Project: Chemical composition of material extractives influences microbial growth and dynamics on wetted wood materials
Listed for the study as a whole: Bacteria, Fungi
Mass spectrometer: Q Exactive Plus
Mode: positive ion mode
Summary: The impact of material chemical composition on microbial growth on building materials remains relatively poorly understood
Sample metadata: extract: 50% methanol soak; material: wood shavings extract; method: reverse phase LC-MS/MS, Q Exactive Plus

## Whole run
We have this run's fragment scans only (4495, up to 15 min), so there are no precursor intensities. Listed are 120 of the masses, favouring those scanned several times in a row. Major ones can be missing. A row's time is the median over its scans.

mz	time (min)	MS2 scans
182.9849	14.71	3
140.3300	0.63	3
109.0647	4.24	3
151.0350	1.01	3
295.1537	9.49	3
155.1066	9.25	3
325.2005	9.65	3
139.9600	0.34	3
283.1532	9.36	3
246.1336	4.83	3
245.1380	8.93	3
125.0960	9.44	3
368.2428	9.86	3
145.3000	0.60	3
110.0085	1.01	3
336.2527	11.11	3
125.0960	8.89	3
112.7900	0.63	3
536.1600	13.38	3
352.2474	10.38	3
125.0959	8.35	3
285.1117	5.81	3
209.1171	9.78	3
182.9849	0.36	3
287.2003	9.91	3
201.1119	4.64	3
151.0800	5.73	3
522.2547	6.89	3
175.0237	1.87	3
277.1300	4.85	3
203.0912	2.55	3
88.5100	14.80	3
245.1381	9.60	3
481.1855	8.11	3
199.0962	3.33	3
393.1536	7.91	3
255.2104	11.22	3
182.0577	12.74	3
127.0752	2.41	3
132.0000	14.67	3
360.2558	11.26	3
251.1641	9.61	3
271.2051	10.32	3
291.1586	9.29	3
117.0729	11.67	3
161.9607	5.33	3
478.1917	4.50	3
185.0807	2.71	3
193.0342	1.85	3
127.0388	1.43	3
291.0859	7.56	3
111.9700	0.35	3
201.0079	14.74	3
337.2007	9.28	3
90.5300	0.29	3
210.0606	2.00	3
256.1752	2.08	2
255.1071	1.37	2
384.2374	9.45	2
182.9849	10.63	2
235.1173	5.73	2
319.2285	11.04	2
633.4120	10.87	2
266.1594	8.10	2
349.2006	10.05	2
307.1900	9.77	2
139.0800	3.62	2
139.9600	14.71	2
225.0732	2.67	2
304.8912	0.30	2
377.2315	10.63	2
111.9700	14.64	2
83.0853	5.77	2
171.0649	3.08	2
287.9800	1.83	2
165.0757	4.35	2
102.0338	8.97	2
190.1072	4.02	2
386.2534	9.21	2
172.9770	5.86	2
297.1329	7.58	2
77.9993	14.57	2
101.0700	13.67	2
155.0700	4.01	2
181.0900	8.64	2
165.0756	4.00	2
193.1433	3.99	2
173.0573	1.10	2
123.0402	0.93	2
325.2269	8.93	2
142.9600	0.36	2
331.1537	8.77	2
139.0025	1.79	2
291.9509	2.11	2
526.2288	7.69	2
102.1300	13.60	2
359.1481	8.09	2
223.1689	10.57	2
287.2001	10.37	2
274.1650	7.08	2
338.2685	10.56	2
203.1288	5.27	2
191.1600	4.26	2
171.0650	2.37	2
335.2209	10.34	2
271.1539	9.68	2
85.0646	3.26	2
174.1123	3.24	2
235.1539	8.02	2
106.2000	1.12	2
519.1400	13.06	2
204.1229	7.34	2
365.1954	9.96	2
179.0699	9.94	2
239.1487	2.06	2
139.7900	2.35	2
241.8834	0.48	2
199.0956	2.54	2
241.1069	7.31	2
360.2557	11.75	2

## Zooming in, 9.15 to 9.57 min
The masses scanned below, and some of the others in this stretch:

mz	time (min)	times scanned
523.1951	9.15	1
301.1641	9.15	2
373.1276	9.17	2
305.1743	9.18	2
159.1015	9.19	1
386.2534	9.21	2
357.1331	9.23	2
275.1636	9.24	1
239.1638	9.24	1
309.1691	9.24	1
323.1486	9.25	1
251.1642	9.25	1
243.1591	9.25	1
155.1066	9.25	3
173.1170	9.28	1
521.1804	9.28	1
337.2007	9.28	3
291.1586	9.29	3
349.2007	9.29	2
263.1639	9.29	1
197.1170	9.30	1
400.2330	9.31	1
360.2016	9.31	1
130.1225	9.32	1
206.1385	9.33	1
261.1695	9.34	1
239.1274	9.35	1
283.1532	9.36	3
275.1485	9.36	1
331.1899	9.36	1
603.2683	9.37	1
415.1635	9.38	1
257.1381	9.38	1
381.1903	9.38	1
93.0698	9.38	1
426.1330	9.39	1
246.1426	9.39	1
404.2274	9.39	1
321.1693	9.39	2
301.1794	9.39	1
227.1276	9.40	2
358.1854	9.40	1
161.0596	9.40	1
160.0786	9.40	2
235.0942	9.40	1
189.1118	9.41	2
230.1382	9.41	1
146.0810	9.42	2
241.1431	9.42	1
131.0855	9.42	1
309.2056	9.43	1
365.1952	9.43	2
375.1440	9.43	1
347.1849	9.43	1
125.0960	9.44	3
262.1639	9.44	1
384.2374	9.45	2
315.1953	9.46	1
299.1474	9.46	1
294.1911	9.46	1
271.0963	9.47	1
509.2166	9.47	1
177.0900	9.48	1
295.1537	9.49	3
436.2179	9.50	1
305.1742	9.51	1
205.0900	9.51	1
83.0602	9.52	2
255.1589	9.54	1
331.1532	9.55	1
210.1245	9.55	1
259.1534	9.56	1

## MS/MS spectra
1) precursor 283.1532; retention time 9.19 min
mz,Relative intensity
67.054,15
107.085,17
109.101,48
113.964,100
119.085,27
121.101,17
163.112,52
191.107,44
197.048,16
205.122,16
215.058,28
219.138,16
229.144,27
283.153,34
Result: Ion formula probably C15H23O5+. Confidence 0.87.
Possible structures for C15H22O5 [M+H]+ (probability):
  artemisinin, CC1CCC2C(C)C(=O)OC3OC4(C)CCC1C32OO4 (0.34)
  Spirotenuipesine B, CC1(O)CCC2(C3OC4CC(CO)(O3)C2(C)C4)C2OC21 (0.03)
  not listed (0.63)
Peak formulas, by exact mass:
  283.153 C15H23O5+ (precursor)
  229.144 C12H21O4+ loss of C3H2O
  219.138 C14H19O2+ loss of CH2O2 + H2O
  205.122 C13H17O2+ loss of C2H6O3
  191.107 C12H15O2+ loss of C3H8O3
  163.112 C11H15O+
  121.101 C9H13+
  119.085 C9H11+
  109.101 C8H13+
  107.085 C8H11+
  67.054 C5H7+

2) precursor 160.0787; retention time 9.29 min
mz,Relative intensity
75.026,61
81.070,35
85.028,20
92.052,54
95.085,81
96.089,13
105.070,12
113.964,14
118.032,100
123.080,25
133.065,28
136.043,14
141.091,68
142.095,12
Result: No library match. No formula scored well. Neutral losses: C3H6 to 118.032. By mass alone: 95.085 C7H11+, 81.070 C6H9+.

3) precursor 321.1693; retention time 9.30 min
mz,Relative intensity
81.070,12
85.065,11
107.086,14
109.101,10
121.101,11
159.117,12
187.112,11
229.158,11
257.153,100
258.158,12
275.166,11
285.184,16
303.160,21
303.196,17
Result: Ion C18H25O5+, likely [M+H]+ of C18H24O5; structure open. Confidence 0.92.
Peak formulas, by exact mass:
  303.160 C18H23O4+ loss of H2O
  257.153 C17H21O2+ loss of CH2O2 + H2O
  229.158 C16H21O+ loss of C2H4O4
  187.112 C13H15O+
  159.117 C12H15+
  121.101 C9H13+
  109.101 C8H13+
  107.086 C8H11+
  85.065 C5H9O+
  81.070 C6H9+

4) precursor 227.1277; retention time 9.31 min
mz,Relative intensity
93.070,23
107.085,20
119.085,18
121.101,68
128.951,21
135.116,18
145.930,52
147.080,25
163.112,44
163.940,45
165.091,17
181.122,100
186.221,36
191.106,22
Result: Ion C12H19O4+, likely [M+H]+ of C12H18O4; structure open. Confidence 0.96.
Possible structures for C12H18O4 [M+H]+ (probability):
  12-hydroxyjasmonic acid, O=C(O)CC1CCC(=O)C1CC=CCCO (0.06)
  3,7-dimethyldeca-2,7-dienedioic acid, CC(=CCC(=O)O)CCCC(C)=CC(=O)O (0.06)
  3,4-Methylenesebacic acid, C=C(CCCCCC(=O)O)C(=C)CC(=O)O (0.04)
  not listed (0.84)
Peak formulas, by exact mass:
  191.106 C12H15O2+ loss of 2 H2O
  181.122 C11H17O2+ loss of CH2O2
  165.091 C10H13O2+ loss of C2H6O2
  163.112 C11H15O+ loss of CH2O2 + H2O
  147.080 C10H11O+
  135.116 C10H15+ loss of C2H4O4
  121.101 C9H13+
  119.085 C9H11+
  107.085 C8H11+
  93.070 C7H9+

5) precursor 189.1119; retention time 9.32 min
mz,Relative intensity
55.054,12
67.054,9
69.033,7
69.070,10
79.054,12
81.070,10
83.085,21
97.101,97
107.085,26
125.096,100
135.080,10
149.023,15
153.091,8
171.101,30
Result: [M+H]+ of Azelaic acid (C9H16O4); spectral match. O=C(O)CCCCCCCC(=O)O No standard was run, so an isomer is possible. (Lipids and lipid-like molecules / Fatty Acyls).
Peak formulas, by exact mass:
  171.101 C9H15O3+ loss of H2O
  153.091 C9H13O2+ loss of 2 H2O
  135.080 C9H11O+ loss of 3 H2O
  125.096 C8H13O+ loss of CH2O2 + H2O
  107.085 C8H11+
  97.101 C7H13+ loss of C2H4O4
  83.085 C6H11+
  81.070 C6H9+
  79.054 C6H7+
  69.070 C5H9+
  69.033 C4H5O+
  67.054 C5H7+
  55.054 C4H7+

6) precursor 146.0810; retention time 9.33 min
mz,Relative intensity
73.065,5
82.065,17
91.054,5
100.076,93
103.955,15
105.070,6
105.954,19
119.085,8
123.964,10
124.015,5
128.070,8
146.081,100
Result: Ion C6H12NO3+, likely [M+H]+ of C6H11NO3; structure open. Confidence 0.97. Likely class: Carboxylic acids and derivatives.
Possible structures for C6H11NO3 [M+H]+ (probability):
  CN1CC(O)CC1C(=O)O (0.05)
  O=C(O)C1CCC(O)CN1 (0.05)
  O=C(O)C1CC(O)CCN1 (0.03)
  not listed (0.87)
Peak formulas, by exact mass:
  146.081 C6H12NO3+ (precursor)
  128.070 C6H10NO2+ loss of H2O
  100.076 C5H10NO+ loss of CH2O2
  82.065 C5H8N+ loss of CH2O2 + H2O
  73.065 C4H9O+ loss of C2H3NO2

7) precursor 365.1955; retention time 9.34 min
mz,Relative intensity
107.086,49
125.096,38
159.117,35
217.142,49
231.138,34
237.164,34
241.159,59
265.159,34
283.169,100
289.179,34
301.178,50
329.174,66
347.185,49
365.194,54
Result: Ion C20H29O6+, likely [M+H]+ of C20H28O6; structure open. Confidence 0.91.
Peak formulas, by exact mass:
  365.194 C20H29O6+ (precursor)
  347.185 C20H27O5+ loss of H2O
  329.174 C20H25O4+ loss of 2 H2O
  301.178 C19H25O3+ loss of CH2O2 + H2O
  289.179 C18H25O3+ loss of C2H4O3
  283.169 C19H23O2+
  265.159 C19H21O+
  241.159 C17H21O+
  237.164 C18H21+
  231.138 C15H19O2+
  217.142 C11H21O4+
  159.117 C12H15+
  125.096 C8H13O+
  107.086 C8H11+

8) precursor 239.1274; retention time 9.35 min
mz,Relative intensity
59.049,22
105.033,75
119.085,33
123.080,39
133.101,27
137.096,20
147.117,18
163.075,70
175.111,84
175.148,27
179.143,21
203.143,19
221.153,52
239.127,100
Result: The ion is C13H19O4+. Confidence 0.97.
Peak formulas, by exact mass:
  239.127 C13H19O4+ (precursor)
  175.111 C12H15O+ loss of CH2O2 + H2O
  163.075 C10H11O2+ loss of C3H8O2
  147.117 C11H15+ loss of C2H4O4
  137.096 C9H13O+
  133.101 C10H13+
  123.080 C8H11O+
  119.085 C9H11+
  105.033 C7H5O+
  59.049 C3H7O+

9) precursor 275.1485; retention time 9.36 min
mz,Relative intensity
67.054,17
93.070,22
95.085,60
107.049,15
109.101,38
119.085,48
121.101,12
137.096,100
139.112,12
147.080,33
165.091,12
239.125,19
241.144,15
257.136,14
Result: A weak lead: MG 10:2;O2, C13H22O6, [M+H]+. Confidence 0.76.
Peak formulas, by exact mass:
  165.091 C10H13O2+
  147.080 C10H11O+
  139.112 C9H15O+
  137.096 C9H13O+
  121.101 C9H13+
  119.085 C9H11+
  109.101 C8H13+
  107.049 C7H7O+
  95.085 C7H11+
  93.070 C7H9+
  67.054 C5H7+

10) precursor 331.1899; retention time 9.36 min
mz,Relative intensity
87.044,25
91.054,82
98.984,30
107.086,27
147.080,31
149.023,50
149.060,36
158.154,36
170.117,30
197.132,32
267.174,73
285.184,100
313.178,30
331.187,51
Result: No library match. No formula scored well. Neutral losses: CH2O2 to 285.184, CH2O2 + H2O to 267.174. By mass alone: 170.117 C9H16NO2+, 158.154 C9H20NO+, 107.086 C8H11+, 91.054 C7H7+, 87.044 C4H7O2+. Often a marker: 91.054 (benzyl or tropylium); isomers are possible.

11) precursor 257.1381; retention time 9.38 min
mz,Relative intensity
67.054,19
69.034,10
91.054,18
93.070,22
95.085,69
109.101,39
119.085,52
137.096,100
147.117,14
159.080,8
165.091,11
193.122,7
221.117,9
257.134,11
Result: Appears at about the same time as scan 9, and the two masses fit one molecule, C13H22O6, as [M+H]+ there and [M+H-H2O]+ here. So this ion is probably C13H21O5+.
Peak formulas, by exact mass:
  221.117 C13H17O3+ loss of 2 H2O
  193.122 C12H17O2+ loss of CH2O2 + H2O
  165.091 C10H13O2+ loss of C3H8O3
  159.080 C11H11O+
  147.117 C11H15+
  137.096 C9H13O+
  119.085 C9H11+
  109.101 C8H13+
  95.085 C7H11+
  93.070 C7H9+
  91.054 C7H7+
  69.034 C4H5O+
  67.054 C5H7+

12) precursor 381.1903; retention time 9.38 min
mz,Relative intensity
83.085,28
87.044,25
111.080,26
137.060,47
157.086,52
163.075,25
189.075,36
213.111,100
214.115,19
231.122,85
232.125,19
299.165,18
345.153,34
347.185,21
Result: Ion C20H29O7+, likely [M+H]+ of C20H28O7; structure open. Confidence 0.72.
Peak formulas, by exact mass:
  231.122 C11H19O5+
  213.111 C11H17O4+
  189.075 C8H13O5+
  163.075 C10H11O2+
  157.086 C8H13O3+
  137.060 C8H9O2+
  111.080 C7H11O+
  87.044 C4H7O2+
  83.085 C6H11+

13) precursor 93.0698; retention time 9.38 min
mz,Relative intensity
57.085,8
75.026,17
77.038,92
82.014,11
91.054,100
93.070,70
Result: The ion is C7H9+. A better scan would help confirm this.

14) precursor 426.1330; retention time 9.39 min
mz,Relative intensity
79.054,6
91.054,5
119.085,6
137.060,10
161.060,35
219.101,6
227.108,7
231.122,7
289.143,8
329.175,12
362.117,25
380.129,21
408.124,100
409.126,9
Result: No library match. Candidate ion formulas, none certain: C21H25NNaO5S+, score 0.25. Neutral losses: CH2O2 to 380.129, CH2O2 + H2O to 362.117. By mass alone: 119.085 C9H11+, 91.054 C7H7+, 79.054 C6H7+.

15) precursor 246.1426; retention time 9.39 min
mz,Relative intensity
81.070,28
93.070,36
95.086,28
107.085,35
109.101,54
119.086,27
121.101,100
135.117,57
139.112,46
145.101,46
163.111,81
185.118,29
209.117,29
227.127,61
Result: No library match. No formula scored well.

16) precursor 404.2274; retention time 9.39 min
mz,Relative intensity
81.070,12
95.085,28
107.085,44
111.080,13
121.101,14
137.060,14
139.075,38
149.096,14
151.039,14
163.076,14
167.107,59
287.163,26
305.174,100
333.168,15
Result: Ion formula probably C19H34NO8+. Confidence 0.84.
Peak formulas, by exact mass:
  333.168 C19H25O5+
  305.174 C18H25O4+
  287.163 C18H23O3+
  167.107 C10H15O2+
  163.076 C10H11O2+
  151.039 C8H7O3+
  149.096 C10H13O+
  139.075 C8H11O2+
  137.060 C8H9O2+
  121.101 C9H13+
  111.080 C7H11O+
  107.085 C8H11+
  95.085 C7H11+
  81.070 C6H9+

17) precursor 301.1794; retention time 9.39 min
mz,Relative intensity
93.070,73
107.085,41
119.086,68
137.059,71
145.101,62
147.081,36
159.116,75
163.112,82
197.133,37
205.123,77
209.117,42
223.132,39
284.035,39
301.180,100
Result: The ion is C19H25O3+. Confidence 1.00.
Possible structures for C19H24O3 [M+H]+ (probability):
  19-oxo-androst-4-ene-3,17-dione, CC12CCC3C(CCC4=CC(=O)CCC43C=O)C1CCC2=O (0.08)
  adrenosterone, CC12CC(=O)C3C(CCC4=CC(=O)CCC43C)C1CCC2=O (0.08)
  CC12CCC(=O)C(O)=C1CCC1C2=CCC2(C)C(=O)CCC12 (0.06)
  not listed (0.78)
Peak formulas, by exact mass:
  301.180 C19H25O3+ (precursor)
  209.117 C12H17O3+ loss of C7H8
  205.123 C13H17O2+ loss of C6H8O
  197.133 C15H17+
  163.112 C11H15O+
  159.116 C12H15+
  147.081 C10H11O+
  145.101 C11H13+
  137.059 C8H9O2+
  119.086 C9H11+
  107.085 C8H11+
  93.070 C7H9+

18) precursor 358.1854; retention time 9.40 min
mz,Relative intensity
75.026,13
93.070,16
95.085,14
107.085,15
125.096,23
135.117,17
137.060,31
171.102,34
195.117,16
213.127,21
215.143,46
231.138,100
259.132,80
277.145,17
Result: Ion formula probably C17H28NO7+. Confidence 0.84.
Peak formulas, by exact mass:
  259.132 C16H19O3+
  231.138 C15H19O2+
  215.143 C15H19O+
  213.127 C15H17O+
  195.117 C15H15+
  171.102 C9H15O3+
  137.060 C8H9O2+
  135.117 C10H15+
  125.096 C8H13O+
  107.085 C8H11+
  95.085 C7H11+
  93.070 C7H9+

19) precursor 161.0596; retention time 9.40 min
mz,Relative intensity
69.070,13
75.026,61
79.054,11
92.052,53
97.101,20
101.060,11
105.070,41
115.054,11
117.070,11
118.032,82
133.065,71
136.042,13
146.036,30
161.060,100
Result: The ion is C10H9O2+.

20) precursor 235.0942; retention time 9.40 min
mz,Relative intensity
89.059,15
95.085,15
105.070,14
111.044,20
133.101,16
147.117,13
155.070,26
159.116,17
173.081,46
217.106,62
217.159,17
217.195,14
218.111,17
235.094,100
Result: Ion C11H16NaO4+, likely [M+Na]+ of C11H16O4; structure open. Another ion of the same compound would help confirm this. Confidence 0.72.
Peak formulas, by exact mass:
  235.094 C11H16NaO4+ (precursor)
  173.081 C8H13O4+ loss of C3H3Na
  155.070 C8H11O3+ loss of C3H5NaO
  133.101 C10H13+
  111.044 C6H7O2+
  105.070 C8H9+
  95.085 C7H11+
  89.059 C4H9O2+

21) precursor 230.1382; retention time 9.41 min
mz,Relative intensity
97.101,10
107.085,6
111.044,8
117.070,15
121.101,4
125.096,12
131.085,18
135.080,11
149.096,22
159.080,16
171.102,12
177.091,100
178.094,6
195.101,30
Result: Elutes with scan 20, and together they fit one molecule, C11H16O4, as [M+Na]+ there and [M+NH4]+ here. So this ion is probably C11H20NO4+.
Peak formulas, by exact mass:
  195.101 C11H15O3+ loss of H2O + NH3
  177.091 C11H13O2+ loss of 2 H2O + NH3
  171.102 C9H15O3+ loss of C2H5NO
  159.080 C11H11O+
  149.096 C10H13O+
  135.080 C9H11O+
  131.085 C10H11+
  125.096 C8H13O+
  121.101 C9H13+
  117.070 C9H9+
  111.044 C6H7O2+
  107.085 C8H11+
  97.101 C7H13+

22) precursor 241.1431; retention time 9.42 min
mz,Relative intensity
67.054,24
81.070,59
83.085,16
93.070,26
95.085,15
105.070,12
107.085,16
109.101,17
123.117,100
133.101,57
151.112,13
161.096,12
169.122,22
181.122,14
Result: The ion is C13H21O4+. Confidence 0.95.
Peak formulas, by exact mass:
  181.122 C11H17O2+ loss of C2H4O2
  169.122 C10H17O2+ loss of C3H4O2
  161.096 C11H13O+
  151.112 C10H15O+ loss of C3H6O3
  133.101 C10H13+
  123.117 C9H15+
  109.101 C8H13+
  107.085 C8H11+
  105.070 C8H9+
  95.085 C7H11+
  93.070 C7H9+
  83.085 C6H11+
  81.070 C6H9+
  67.054 C5H7+

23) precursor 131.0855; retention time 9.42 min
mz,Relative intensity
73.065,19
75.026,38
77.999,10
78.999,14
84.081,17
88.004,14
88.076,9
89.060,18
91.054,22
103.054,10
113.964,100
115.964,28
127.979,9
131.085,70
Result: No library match. No formula scored well. Neutral losses: C2H4 to 103.054. By mass alone: 103.054 C8H7+, 91.054 C7H7+. Often a marker: 91.054 (benzyl or tropylium); isomers are possible.

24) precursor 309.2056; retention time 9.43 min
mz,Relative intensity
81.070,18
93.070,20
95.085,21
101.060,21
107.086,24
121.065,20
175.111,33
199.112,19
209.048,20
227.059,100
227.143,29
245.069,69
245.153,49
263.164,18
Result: Ion formula probably C18H29O4+. Confidence 0.82.
Peak formulas, by exact mass:
  263.164 C16H23O3+ loss of C2H6O
  245.153 C16H21O2+
  227.143 C16H19O+
  175.111 C12H15O+
  121.065 C8H9O+
  107.086 C8H11+
  101.060 C5H9O2+
  95.085 C7H11+
  93.070 C7H9+
  81.070 C6H9+

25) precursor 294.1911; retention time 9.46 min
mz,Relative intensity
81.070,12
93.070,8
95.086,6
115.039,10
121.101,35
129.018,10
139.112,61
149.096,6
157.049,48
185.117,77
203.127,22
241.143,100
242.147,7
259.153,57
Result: Probably MG 10:1;O2, C13H24O6, as [M+NH4]+. Confidence 0.74.
Peak formulas, by exact mass:
  259.153 C13H23O5+ loss of H2O + NH3
  241.143 C13H21O4+ loss of 2 H2O + NH3
  203.127 C10H19O4+ loss of C3H9NO2
  185.117 C10H17O3+
  157.049 C7H9O4+
  149.096 C10H13O+
  139.112 C9H15O+
  129.018 C5H5O4+
  121.101 C9H13+
  115.039 C5H7O3+
  95.086 C7H11+
  93.070 C7H9+
  81.070 C6H9+

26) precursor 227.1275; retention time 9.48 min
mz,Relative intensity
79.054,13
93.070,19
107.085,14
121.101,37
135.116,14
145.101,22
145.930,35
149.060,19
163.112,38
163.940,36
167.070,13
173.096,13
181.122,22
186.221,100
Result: Ion C12H19O4+, likely [M+H]+ of C12H18O4; structure open. Confidence 0.89.
Peak formulas, by exact mass:
  181.122 C11H17O2+ loss of CH2O2
  173.096 C12H13O+ loss of 3 H2O
  167.070 C9H11O3+ loss of C3H8O
  163.112 C11H15O+ loss of CH2O2 + H2O
  149.060 C9H9O2+
  145.101 C11H13+
  135.116 C10H15+ loss of C2H4O4
  121.101 C9H13+
  107.085 C8H11+
  93.070 C7H9+
  79.054 C6H7+

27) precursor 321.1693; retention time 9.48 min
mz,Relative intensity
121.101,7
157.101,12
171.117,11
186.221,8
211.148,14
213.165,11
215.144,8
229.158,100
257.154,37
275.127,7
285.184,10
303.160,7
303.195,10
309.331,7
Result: Ion C18H25O5+, likely [M+H]+ of C18H24O5; structure open. Confidence 0.92.
Peak formulas, by exact mass:
  275.127 C16H19O4+ loss of C2H6O
  257.154 C17H21O2+ loss of CH2O2 + H2O
  229.158 C16H21O+ loss of C2H4O4
  211.148 C16H19+
  171.117 C13H15+
  157.101 C12H13+
  121.101 C9H13+

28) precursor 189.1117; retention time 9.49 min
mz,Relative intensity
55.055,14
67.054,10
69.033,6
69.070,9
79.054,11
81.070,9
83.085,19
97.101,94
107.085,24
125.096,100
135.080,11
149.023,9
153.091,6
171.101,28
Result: [M+H]+ of Azelaic acid (C9H16O4); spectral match. O=C(O)CCCCCCCC(=O)O. Class: Lipids and lipid-like molecules / Fatty Acyls.
Peak formulas, by exact mass:
  171.101 C9H15O3+ loss of H2O
  153.091 C9H13O2+ loss of 2 H2O
  135.080 C9H11O+ loss of 3 H2O
  125.096 C8H13O+ loss of CH2O2 + H2O
  107.085 C8H11+
  97.101 C7H13+ loss of C2H4O4
  83.085 C6H11+
  81.070 C6H9+
  79.054 C6H7+
  69.070 C5H9+
  69.033 C4H5O+
  67.054 C5H7+
  55.055 C4H7+

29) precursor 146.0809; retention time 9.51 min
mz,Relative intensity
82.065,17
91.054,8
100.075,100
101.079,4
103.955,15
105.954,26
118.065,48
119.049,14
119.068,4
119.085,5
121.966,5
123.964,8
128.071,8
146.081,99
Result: Ion C6H12NO3+, likely [M+H]+ of C6H11NO3; structure open. Confidence 0.94. Likely class: Carboxylic acids and derivatives.
Possible structures for C6H11NO3 [M+H]+ (probability):
  CN1CC(O)CC1C(=O)O (0.05)
  O=C(O)C1CCC(O)CN1 (0.05)
  O=C(O)C1CC(O)CCN1 (0.03)
  not listed (0.87)
Peak formulas, by exact mass:
  146.081 C6H12NO3+ (precursor)
  128.071 C6H10NO2+ loss of H2O
  100.075 C5H10NO+ loss of CH2O2
  82.065 C5H8N+ loss of CH2O2 + H2O

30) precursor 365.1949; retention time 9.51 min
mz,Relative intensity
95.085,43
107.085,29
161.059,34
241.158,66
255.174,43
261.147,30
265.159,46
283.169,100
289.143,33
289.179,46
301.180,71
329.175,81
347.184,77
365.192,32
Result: Ion C20H29O6+, likely [M+H]+ of C20H28O6; structure open. Confidence 0.89.
Peak formulas, by exact mass:
  365.192 C20H29O6+ (precursor)
  347.184 C20H27O5+ loss of H2O
  329.175 C20H25O4+ loss of 2 H2O
  301.180 C19H25O3+ loss of CH2O2 + H2O
  289.179 C18H25O3+ loss of C2H4O3
  289.143 C17H21O4+ loss of C3H8O2
  283.169 C19H23O2+
  265.159 C19H21O+
  261.147 C16H21O3+
  255.174 C18H23O+
  241.158 C17H21O+
  161.059 C10H9O2+
  107.085 C8H11+
  95.085 C7H11+

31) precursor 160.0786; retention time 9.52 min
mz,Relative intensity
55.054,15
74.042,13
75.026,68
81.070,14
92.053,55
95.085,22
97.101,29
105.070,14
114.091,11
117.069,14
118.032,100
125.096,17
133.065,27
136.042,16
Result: Ion formula probably C7H14NOS+. Confidence 0.57.
Peak formulas, by exact mass:
  118.032 C4H8NOS+ loss of C3H6
  114.091 C6H12NO+ loss of CH2S
  97.101 C7H13+ loss of HNOS
  95.085 C7H11+ loss of H3NOS
  92.053 C3H10NS+ loss of C4H4O
  81.070 C6H9+ loss of CH5NOS
  75.026 C3H7S+ loss of C4H7NO
  55.054 C4H7+

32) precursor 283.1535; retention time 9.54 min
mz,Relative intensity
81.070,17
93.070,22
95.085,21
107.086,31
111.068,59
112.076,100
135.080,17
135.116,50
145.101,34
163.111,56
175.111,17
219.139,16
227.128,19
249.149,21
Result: Ion formula probably C15H23O5+. Confidence 0.87.
Possible structures for C15H22O5 [M+H]+ (probability):
  artemisinin, CC1CCC2C(C)C(=O)OC3OC4(C)CCC1C32OO4 (0.25)
  COC(=O)C1CCC(C)C2C(OC(C)=O)CCC(=O)C12 (0.04)
  not listed (0.71)
Peak formulas, by exact mass:
  227.128 C12H19O4+ loss of C3H4O
  175.111 C12H15O+
  163.111 C11H15O+
  145.101 C11H13+
  135.116 C10H15+
  135.080 C9H11O+
  107.086 C8H11+
  95.085 C7H11+
  93.070 C7H9+
  81.070 C6H9+

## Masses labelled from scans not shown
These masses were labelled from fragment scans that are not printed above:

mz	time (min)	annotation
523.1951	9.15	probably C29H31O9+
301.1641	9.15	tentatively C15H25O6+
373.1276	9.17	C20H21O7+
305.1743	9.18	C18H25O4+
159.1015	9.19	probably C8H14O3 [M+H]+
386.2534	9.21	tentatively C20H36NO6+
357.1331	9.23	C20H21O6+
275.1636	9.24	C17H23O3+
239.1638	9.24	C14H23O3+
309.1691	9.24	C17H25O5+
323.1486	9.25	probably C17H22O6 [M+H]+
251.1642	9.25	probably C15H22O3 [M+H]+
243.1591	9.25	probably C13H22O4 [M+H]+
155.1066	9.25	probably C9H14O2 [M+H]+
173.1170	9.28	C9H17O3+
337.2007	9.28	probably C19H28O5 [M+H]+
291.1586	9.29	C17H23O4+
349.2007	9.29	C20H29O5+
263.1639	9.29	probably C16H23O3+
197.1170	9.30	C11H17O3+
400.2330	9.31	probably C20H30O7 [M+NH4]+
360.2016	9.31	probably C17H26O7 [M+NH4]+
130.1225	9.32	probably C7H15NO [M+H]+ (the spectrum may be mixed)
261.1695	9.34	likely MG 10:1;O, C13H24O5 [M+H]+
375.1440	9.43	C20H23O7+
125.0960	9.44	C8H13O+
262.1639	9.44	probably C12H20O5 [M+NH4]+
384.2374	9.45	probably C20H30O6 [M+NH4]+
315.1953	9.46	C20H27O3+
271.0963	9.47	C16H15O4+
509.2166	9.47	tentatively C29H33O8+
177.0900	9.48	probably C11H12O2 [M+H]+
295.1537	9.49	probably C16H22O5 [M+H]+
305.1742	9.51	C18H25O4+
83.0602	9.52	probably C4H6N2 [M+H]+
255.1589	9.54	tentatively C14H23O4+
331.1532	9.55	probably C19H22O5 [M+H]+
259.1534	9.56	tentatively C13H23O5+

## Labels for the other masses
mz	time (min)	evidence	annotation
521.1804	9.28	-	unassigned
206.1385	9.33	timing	probably [M+NH4]+ of the molecule that gives 189.1118 (putatively Azelaic acid)
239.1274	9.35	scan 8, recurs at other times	C13H19O4+ (perhaps background, or a peak's tail)
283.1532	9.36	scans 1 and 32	tentatively C15H23O5+
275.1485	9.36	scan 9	tentatively MG 10:2;O2, C13H22O6 [M+H]+
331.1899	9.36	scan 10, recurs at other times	unassigned (perhaps background, or a peak's tail)
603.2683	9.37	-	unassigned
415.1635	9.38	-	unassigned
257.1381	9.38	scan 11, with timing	probably [M+H-H2O]+ of the molecule that gives 275.1485 (tentatively MG 10:2;O2)
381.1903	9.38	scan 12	probably C20H28O7 [M+H]+
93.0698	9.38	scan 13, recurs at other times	probably C7H9+ (perhaps background, or a peak's tail)
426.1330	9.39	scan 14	unassigned
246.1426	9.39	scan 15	unassigned
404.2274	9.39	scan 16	tentatively C19H34NO8+
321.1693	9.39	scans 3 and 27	probably C18H24O5 [M+H]+
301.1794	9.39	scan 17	C19H25O3+
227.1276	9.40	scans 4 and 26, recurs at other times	probably C12H18O4 [M+H]+ (perhaps background, or a peak's tail)
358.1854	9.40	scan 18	tentatively C17H28NO7+
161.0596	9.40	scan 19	probably C10H9O2+
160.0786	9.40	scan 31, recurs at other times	tentatively C7H14NOS+ (perhaps background, or a peak's tail)
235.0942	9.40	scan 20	probably C11H16O4 [M+Na]+
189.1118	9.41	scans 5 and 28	putatively Azelaic acid, C9H16O4 [M+H]+
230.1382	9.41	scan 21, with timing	probably [M+NH4]+ of the molecule that gives 235.0942 (C11H16O4)
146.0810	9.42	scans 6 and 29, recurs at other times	probably C6H11NO3 [M+H]+ (perhaps background, or a peak's tail)
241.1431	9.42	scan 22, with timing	probably [M+H-2H2O]+ of the molecule that gives 294.1911 (likely MG 10:1;O2)
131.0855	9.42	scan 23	unassigned
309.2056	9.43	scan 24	tentatively C18H29O4+
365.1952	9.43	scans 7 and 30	probably C20H28O6 [M+H]+
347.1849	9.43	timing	probably [M+H-H2O]+ of the molecule that gives 365.1952 (C20H28O6)
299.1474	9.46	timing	probably [M+Na]+ of the molecule that gives 294.1911 (likely MG 10:1;O2)
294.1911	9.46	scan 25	likely MG 10:1;O2, C13H24O6 [M+NH4]+
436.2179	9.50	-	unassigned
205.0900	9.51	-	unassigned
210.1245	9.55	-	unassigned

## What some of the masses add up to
- At 9.36 min, 2 masses probably come from one molecule, tentatively MG 10:2;O2 (C13H22O6): 275.1485 [M+H]+ and 257.1381 [M+H-H2O]+.
- At 9.40 min, 2 masses probably come from one molecule, C11H16O4: 235.0942 [M+Na]+ and 230.1382 [M+NH4]+.
- At 9.41 min, 2 masses probably come from one molecule, putatively Azelaic acid (C9H16O4): 189.1118 [M+H]+ and 206.1385 [M+NH4]+.
- At 9.43 min, 2 masses probably come from one molecule, C20H28O6: 365.1952 [M+H]+ and 347.1849 [M+H-H2O]+.
- At 9.46 min, 3 masses probably come from one molecule, likely MG 10:1;O2 (C13H24O6): 294.1911 [M+NH4]+, 299.1474 [M+Na]+ and 241.1431 [M+H-2H2O]+.